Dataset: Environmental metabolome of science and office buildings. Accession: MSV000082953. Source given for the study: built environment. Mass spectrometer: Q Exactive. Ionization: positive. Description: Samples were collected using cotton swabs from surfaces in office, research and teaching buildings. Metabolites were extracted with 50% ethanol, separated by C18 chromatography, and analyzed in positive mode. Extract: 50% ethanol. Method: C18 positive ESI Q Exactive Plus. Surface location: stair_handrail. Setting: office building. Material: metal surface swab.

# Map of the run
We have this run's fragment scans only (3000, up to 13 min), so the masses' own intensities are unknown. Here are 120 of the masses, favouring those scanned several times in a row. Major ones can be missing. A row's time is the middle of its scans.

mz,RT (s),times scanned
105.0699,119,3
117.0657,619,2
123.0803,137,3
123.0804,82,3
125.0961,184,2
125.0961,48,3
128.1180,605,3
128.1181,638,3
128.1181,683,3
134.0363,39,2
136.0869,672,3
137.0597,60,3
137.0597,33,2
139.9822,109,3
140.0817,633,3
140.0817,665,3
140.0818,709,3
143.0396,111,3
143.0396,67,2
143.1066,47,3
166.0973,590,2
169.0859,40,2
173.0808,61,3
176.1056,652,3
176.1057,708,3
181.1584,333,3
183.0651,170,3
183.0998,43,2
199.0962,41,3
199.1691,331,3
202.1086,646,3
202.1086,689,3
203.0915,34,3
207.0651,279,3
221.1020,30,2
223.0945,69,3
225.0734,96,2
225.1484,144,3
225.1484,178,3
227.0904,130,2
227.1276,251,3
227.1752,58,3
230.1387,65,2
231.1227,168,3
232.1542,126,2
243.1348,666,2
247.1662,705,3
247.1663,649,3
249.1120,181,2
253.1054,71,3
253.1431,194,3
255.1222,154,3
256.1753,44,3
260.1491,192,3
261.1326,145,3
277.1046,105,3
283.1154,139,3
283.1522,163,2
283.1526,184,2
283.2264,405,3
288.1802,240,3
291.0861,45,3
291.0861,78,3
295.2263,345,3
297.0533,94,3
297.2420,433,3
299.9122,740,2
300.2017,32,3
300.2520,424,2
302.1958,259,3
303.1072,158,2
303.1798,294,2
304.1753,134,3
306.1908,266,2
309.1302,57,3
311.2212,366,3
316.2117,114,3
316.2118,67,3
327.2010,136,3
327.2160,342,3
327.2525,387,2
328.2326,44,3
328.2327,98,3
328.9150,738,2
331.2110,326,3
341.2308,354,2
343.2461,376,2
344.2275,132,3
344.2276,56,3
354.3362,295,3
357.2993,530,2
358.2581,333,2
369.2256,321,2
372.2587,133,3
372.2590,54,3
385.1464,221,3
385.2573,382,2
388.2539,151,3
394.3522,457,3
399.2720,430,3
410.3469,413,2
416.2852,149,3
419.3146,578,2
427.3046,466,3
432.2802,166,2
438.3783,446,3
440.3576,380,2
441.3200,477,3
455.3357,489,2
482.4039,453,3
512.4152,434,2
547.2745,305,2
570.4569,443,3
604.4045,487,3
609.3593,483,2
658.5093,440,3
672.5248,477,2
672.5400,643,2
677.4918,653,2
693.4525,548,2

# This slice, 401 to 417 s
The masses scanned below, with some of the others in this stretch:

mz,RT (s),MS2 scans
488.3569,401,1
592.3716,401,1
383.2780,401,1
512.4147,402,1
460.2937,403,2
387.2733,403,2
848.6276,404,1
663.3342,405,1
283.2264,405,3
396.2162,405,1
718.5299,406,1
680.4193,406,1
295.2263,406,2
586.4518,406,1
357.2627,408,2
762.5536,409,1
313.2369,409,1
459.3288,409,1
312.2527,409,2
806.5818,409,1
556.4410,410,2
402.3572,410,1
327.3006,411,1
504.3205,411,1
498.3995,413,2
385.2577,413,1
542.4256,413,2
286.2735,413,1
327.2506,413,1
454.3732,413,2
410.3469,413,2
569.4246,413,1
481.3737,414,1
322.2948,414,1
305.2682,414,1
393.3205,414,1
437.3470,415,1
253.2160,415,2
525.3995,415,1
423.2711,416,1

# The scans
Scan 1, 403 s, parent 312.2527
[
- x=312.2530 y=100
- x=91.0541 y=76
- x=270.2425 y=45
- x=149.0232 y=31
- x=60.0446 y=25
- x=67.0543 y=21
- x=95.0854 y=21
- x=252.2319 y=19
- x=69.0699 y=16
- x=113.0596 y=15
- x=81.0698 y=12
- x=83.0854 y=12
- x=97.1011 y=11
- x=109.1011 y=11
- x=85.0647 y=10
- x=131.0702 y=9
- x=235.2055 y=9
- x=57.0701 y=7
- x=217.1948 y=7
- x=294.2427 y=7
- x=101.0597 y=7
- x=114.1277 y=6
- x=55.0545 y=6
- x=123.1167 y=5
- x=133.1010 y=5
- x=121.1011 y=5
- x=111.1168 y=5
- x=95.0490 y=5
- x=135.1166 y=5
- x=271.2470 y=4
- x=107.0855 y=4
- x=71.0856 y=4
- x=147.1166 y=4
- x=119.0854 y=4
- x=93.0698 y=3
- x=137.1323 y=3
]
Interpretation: Assigned product ions: 270.2425 C16H32NO2+, 91.0541 C7H7+, 67.0543 C5H7+, 60.0446 C2H6NO+. Composition C18H34NO3+; not identified further.

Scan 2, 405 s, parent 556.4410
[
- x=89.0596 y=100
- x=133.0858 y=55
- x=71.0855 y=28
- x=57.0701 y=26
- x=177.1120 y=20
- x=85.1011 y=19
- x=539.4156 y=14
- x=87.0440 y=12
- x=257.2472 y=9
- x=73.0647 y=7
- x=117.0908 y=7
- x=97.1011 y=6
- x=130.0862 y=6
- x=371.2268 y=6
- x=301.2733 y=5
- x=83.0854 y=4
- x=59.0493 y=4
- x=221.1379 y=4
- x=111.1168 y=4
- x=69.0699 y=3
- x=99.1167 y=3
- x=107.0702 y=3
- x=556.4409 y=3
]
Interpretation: Composition C28H62NO9+; not identified further. Class: Organooxygen compounds.

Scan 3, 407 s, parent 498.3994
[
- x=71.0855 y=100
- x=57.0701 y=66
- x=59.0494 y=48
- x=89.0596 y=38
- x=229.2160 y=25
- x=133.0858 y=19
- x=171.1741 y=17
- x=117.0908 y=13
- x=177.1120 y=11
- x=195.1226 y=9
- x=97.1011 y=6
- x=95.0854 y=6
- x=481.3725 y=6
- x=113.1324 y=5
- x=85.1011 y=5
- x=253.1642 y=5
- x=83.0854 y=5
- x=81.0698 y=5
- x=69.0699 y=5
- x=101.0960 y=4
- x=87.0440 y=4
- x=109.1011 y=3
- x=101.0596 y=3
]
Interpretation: Fragment formulas: 229.2160 C14H29O2+, 133.0858 C6H13O3+, 89.0596 C4H9O2+, 71.0855 C5H11+, 59.0494 C3H7O+, 57.0701 C4H9+. Ion C25H56NO8+, likely [M+NH4]+ of C25H52O8; structure open. Class: Organooxygen compounds.
Structure candidates for C25H52O8 [M+NH4]+, most likely first:
CCCCCCCCOCC(C)OCC(C)OCC(C)OCCOCCOCCOCCO (in silico), p=11%
CCCCC(CC)COCC(C)OCC(C)OCC(C)OCCOCCOCCOCCO (in silico), p=3%
not listed, p=86%

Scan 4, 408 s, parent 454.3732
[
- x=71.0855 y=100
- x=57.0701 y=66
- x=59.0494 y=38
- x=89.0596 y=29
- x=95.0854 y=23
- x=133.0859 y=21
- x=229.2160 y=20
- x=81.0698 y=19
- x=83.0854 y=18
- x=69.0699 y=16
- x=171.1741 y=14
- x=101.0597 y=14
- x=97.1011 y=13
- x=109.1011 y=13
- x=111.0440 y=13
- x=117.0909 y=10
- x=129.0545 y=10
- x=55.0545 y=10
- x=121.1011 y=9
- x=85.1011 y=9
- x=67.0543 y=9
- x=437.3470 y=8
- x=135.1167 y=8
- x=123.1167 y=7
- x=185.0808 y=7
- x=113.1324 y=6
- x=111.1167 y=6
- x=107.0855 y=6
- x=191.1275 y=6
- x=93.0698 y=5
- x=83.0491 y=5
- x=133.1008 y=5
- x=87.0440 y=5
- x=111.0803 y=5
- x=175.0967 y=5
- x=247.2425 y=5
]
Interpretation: Assigned ions: 89.0596 C4H9O2+, 71.0855 C5H11+, 59.0494 C3H7O+, 57.0701 C4H9+. Ion C23H52NO7+, likely [M+NH4]+ of C23H48O7; structure open. Class: Organooxygen compounds.
Structure candidates for C23H48O7 [M+NH4]+, most likely first:
CCCCCCCCOCC(C)OCC(C)OCC(C)OCCOCCOCCO (in silico), p=18%
not listed, p=82%

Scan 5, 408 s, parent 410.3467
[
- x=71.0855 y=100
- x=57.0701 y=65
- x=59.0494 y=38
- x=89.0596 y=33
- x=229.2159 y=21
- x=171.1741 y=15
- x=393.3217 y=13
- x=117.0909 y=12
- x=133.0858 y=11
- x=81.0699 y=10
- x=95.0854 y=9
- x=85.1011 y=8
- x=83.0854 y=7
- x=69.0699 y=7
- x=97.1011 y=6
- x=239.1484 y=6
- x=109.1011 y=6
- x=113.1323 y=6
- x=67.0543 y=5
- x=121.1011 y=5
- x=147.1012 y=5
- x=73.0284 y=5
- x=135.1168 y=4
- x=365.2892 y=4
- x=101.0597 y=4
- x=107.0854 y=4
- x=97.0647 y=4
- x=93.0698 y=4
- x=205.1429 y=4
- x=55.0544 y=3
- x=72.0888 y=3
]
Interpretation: Ion C21H48NO6+, likely [M+NH4]+ of C21H44O6; structure open. Class: Organooxygen compounds.
Structure candidates for C21H44O6 [M+NH4]+, most likely first:
CCCCCCCCOCC(C)OCC(C)OCC(C)OCCOCCO (in silico), p=11%
not listed, p=89%

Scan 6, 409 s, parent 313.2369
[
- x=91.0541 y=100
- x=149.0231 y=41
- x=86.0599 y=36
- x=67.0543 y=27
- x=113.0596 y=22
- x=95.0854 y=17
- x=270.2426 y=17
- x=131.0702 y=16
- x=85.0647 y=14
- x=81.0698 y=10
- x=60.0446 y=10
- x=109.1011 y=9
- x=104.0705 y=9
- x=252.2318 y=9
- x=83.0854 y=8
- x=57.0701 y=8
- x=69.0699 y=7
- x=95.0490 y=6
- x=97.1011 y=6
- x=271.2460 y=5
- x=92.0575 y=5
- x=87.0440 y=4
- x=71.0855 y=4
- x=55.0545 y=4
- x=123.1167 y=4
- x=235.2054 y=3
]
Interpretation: Composition C18H33O4+; not identified further.

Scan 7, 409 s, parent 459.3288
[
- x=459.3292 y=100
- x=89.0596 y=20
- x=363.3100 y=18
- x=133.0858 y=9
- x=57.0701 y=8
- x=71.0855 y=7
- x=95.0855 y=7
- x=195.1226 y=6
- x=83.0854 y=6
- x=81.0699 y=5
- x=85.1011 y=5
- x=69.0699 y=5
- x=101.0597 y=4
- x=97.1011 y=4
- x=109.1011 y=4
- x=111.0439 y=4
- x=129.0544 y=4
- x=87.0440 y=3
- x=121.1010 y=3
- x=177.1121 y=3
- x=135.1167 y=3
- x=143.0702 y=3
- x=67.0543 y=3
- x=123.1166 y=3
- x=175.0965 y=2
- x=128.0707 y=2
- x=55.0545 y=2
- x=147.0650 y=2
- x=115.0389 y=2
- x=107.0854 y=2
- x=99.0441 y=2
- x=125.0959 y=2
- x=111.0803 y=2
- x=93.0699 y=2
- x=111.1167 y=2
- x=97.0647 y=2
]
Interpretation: Comes out with scan 4, and together they fit one molecule, C23H48O7, as [M+NH4]+ there and [M+Na]+ here. So this ion is probably C23H48NaO7+.

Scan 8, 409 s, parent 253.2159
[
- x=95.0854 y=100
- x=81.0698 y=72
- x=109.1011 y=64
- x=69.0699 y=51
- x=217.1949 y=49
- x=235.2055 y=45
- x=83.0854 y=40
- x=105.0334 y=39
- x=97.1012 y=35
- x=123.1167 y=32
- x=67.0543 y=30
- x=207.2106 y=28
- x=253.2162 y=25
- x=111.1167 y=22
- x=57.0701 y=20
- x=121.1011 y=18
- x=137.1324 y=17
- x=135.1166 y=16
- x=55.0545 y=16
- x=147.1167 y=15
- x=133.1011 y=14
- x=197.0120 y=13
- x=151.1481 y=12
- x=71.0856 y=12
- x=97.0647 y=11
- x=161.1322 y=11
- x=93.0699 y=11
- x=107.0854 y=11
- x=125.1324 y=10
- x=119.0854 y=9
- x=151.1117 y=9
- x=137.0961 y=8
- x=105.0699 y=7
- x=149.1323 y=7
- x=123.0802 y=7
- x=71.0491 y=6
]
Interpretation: Peaks explained: 109.1011 C8H13+, 95.0854 C7H11+, 81.0698 C6H9+, 69.0699 C5H9+. Composition C16H29O2+; not identified further.

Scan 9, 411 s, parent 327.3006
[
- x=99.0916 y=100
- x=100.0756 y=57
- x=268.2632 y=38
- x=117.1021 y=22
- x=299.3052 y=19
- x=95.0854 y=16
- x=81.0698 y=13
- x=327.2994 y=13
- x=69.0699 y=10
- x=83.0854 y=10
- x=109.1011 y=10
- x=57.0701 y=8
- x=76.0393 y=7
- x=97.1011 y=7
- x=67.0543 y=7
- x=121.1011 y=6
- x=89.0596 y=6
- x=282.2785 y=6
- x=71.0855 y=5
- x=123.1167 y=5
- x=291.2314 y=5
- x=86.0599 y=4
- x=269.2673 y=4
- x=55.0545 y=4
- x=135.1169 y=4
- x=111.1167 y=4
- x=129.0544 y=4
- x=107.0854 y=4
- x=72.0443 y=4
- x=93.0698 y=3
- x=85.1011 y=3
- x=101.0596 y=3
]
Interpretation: Ion C19H39N2O2+, likely [M+H]+ of C19H38N2O2; structure open.

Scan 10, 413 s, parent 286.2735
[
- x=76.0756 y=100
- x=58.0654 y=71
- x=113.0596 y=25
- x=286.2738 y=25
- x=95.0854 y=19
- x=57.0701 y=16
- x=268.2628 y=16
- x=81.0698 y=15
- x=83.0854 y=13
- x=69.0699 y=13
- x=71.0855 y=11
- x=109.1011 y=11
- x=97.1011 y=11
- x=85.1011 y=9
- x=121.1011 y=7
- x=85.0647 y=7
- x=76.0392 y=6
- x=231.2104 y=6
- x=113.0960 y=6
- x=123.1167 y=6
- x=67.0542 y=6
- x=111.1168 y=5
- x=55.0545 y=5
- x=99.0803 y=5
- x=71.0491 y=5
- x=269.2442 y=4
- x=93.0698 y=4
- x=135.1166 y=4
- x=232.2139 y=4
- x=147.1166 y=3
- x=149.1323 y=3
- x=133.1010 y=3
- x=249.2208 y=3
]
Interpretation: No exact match. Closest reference: Lauric isopropanolamide, CCCCCCCCCCCC(=O)NCC(C)O ([M+H]+ 258.2428), shifted by +28.0313 (+C2H4). So [M+H]+ of C17H35NO2. The formula is firmer than the structure.

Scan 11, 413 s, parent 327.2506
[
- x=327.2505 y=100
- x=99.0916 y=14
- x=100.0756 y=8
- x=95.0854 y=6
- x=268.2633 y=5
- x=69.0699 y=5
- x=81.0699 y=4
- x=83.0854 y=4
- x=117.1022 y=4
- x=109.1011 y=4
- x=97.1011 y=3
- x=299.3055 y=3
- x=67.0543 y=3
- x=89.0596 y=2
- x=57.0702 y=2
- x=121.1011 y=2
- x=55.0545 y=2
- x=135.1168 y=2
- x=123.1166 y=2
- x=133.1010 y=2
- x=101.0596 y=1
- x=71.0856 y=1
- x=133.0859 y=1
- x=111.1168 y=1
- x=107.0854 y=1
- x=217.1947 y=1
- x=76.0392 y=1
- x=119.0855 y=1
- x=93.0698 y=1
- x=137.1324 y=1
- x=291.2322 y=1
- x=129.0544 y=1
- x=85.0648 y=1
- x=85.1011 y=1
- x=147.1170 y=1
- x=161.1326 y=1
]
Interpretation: Composition C17H36NaO4+; not identified further. Class: Organooxygen compounds. This ion alone may not settle the call.

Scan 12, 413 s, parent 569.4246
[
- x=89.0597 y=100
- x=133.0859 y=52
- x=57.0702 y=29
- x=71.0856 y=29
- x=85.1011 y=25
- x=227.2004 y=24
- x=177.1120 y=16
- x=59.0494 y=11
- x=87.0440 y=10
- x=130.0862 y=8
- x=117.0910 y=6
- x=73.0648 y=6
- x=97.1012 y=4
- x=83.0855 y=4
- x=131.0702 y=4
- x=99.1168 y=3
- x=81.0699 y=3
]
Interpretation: Tentatively CCCCCCCCCCCOCCOCCOCCOCCOCCOCCOCCOCCOCCO or a related isomer (C29H60O10, [M+H]+). Class: Organooxygen compounds.

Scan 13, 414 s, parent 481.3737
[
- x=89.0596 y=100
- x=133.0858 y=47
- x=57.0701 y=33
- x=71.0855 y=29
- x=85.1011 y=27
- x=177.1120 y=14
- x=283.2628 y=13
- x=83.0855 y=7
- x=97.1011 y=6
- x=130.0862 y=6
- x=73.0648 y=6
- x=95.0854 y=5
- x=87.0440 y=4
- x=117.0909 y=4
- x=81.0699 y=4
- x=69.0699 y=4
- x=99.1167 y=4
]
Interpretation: Appears at about the same time as scan 3, and the two masses fit one molecule, C25H52O8, as [M+NH4]+ there and [M+H]+ here. So this ion is probably C25H53O8+.

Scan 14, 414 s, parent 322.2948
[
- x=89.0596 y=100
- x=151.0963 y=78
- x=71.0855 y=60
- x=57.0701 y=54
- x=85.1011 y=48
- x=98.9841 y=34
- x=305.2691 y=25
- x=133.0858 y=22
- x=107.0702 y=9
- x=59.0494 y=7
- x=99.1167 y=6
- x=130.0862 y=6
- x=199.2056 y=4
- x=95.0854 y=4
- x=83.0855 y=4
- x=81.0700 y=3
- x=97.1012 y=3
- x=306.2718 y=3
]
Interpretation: Losses from the precursor: NH3 to 305.2691. Assigned product ions: 151.0963 C6H15O4+, 71.0855 C5H11+. Likely 2-[2-(2-undecoxyethoxy)ethoxy]ethanol, CCCCCCCCCCCOCCOCCOCCO or a close isomer (C17H36O4, [M+NH4]+). Class: Organooxygen compounds.

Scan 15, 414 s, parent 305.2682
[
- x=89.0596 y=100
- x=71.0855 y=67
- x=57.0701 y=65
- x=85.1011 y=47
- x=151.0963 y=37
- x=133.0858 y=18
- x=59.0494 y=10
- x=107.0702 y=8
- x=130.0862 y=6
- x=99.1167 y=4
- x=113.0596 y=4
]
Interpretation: Comes out with scan 14, and together they fit one molecule, C17H36O4, as [M+NH4]+ there and [M+H]+ here. Likely 2-[2-(2-undecoxyethoxy)ethoxy]ethanol, CCCCCCCCCCCOCCOCCOCCO or a close isomer (C17H36O4, [M+H]+). Class: Organooxygen compounds.

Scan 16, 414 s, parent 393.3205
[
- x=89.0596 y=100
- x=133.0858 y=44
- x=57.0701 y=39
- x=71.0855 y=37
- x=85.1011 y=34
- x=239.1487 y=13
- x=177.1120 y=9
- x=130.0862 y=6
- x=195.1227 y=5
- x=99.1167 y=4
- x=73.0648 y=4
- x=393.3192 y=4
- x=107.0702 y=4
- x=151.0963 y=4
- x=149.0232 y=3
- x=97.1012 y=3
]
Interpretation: Comes out with scan 5, and the two masses fit one molecule, C21H44O6, as [M+NH4]+ there and [M+H]+ here. Likely 2-[2-[2-[2-(2-undecoxyethoxy)ethoxy]ethoxy]ethoxy]ethanol, CCCCCCCCCCCOCCOCCOCCOCCOCCO or a close isomer (C21H44O6, [M+H]+). Class: Organooxygen compounds.

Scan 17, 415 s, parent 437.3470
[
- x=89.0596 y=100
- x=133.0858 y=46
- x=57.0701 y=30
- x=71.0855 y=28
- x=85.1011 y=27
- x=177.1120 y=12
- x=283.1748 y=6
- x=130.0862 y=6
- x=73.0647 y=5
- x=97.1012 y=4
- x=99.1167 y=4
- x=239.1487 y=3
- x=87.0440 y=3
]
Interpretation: Elutes with scan 4, and together they fit one molecule, C23H48O7, as [M+NH4]+ there and [M+H]+ here. Tentatively CCCCCCCCCCCOCCOCCOCCOCCOCCOCCO or a related isomer (C23H48O7, [M+H]+). Class: Organooxygen compounds.

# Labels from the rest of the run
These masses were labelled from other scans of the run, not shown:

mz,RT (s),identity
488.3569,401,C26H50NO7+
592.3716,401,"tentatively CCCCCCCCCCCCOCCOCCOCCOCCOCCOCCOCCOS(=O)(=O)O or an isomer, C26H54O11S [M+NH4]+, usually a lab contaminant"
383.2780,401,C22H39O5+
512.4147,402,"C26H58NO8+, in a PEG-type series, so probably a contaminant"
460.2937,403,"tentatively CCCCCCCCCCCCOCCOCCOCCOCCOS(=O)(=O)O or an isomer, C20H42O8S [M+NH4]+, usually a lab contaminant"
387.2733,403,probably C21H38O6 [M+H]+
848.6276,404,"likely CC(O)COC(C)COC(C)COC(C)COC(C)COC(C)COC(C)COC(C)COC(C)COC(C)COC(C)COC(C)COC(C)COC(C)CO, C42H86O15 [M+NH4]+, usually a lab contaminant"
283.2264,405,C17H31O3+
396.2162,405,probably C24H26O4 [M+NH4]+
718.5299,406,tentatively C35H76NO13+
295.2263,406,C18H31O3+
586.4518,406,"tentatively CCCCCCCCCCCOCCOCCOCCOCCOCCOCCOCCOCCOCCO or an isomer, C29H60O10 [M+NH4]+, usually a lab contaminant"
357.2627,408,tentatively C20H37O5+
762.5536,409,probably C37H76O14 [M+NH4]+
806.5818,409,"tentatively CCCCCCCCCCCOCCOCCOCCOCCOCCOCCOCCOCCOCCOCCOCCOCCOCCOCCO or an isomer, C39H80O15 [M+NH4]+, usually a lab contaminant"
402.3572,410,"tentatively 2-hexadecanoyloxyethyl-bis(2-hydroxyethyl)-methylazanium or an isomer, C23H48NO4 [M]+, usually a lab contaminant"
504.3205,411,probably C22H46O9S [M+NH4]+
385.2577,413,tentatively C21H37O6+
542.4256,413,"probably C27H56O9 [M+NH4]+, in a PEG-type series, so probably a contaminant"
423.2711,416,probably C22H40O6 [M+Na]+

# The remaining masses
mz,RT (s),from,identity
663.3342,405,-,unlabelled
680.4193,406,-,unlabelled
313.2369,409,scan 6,C18H33O4+
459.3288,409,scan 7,probably C23H48O7 [M+Na]+
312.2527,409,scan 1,C18H34NO3+
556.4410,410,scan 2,"C28H62NO9+, in a PEG-type series, so probably a contaminant"
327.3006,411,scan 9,probably C19H38N2O2 [M+H]+
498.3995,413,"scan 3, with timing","probably [M+NH4]+ of the molecule that gives 481.3737 (C25H52O8), in a PEG-type series, so probably a contaminant"
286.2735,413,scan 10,probably C17H35NO2 [M+H]+
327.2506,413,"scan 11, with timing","probably [M+Na]+ of the molecule that gives 305.2682 (likely 2-[2-(2-undecoxyethoxy)ethoxy]ethanol or an isomer), usually a lab contaminant"
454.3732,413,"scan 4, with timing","probably [M+NH4]+ of the molecule that gives 437.3470 (tentatively CCCCCCCCCCCOCCOCCOCCOCCOCCOCCO or an isomer), usually a lab contaminant"
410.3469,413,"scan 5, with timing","probably [M+NH4]+ of the molecule that gives 393.3205 (C21H44O6), usually a lab contaminant"
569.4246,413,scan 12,"tentatively CCCCCCCCCCCOCCOCCOCCOCCOCCOCCOCCOCCOCCO or an isomer, C29H60O10 [M+H]+, usually a lab contaminant"
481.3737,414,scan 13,"probably C25H52O8 [M+H]+, in a PEG-type series, so probably a contaminant"
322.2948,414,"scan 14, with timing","probably [M+NH4]+ of the molecule that gives 305.2682 (likely 2-[2-(2-undecoxyethoxy)ethoxy]ethanol or an isomer), usually a lab contaminant"
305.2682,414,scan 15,"likely 2-[2-(2-undecoxyethoxy)ethoxy]ethanol or an isomer, C17H36O4 [M+H]+, usually a lab contaminant"
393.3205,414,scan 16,"likely 2-[2-[2-[2-(2-undecoxyethoxy)ethoxy]ethoxy]ethoxy]ethanol or an isomer, C21H44O6 [M+H]+, usually a lab contaminant"
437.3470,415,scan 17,"tentatively CCCCCCCCCCCOCCOCCOCCOCCOCCOCCO or an isomer, C23H48O7 [M+H]+, usually a lab contaminant"
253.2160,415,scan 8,C16H29O2+
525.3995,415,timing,"probably [M+H]+ of the molecule that gives 542.4256 (C27H56O9), in a PEG-type series, so probably a contaminant"

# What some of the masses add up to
- At 413 s, 2 masses probably come from one molecule, C27H56O9, in a PEG-type series, so probably a contaminant: 542.4256 [M+NH4]+ and 525.3995 [M+H]+.
- At 414 s, 2 masses probably come from one molecule, C25H52O8, in a PEG-type series, so probably a contaminant: 481.3737 [M+H]+ and 498.3995 [M+NH4]+.
- At 414 s, 3 masses probably come from one molecule, likely 2-[2-(2-undecoxyethoxy)ethoxy]ethanol or an isomer (C17H36O4), usually a lab contaminant: 305.2682 [M+H]+, 327.2506 [M+Na]+ and 322.2948 [M+NH4]+.
- At 414 s, 2 masses probably come from one molecule, likely 2-[2-[2-[2-(2-undecoxyethoxy)ethoxy]ethoxy]ethoxy]ethanol or an isomer (C21H44O6), usually a lab contaminant: 393.3205 [M+H]+ and 410.3469 [M+NH4]+.
- At 415 s, 2 masses probably come from one molecule, tentatively CCCCCCCCCCCOCCOCCOCCOCCOCCOCCO or an isomer (C23H48O7), usually a lab contaminant: 437.3470 [M+H]+ and 454.3732 [M+NH4]+.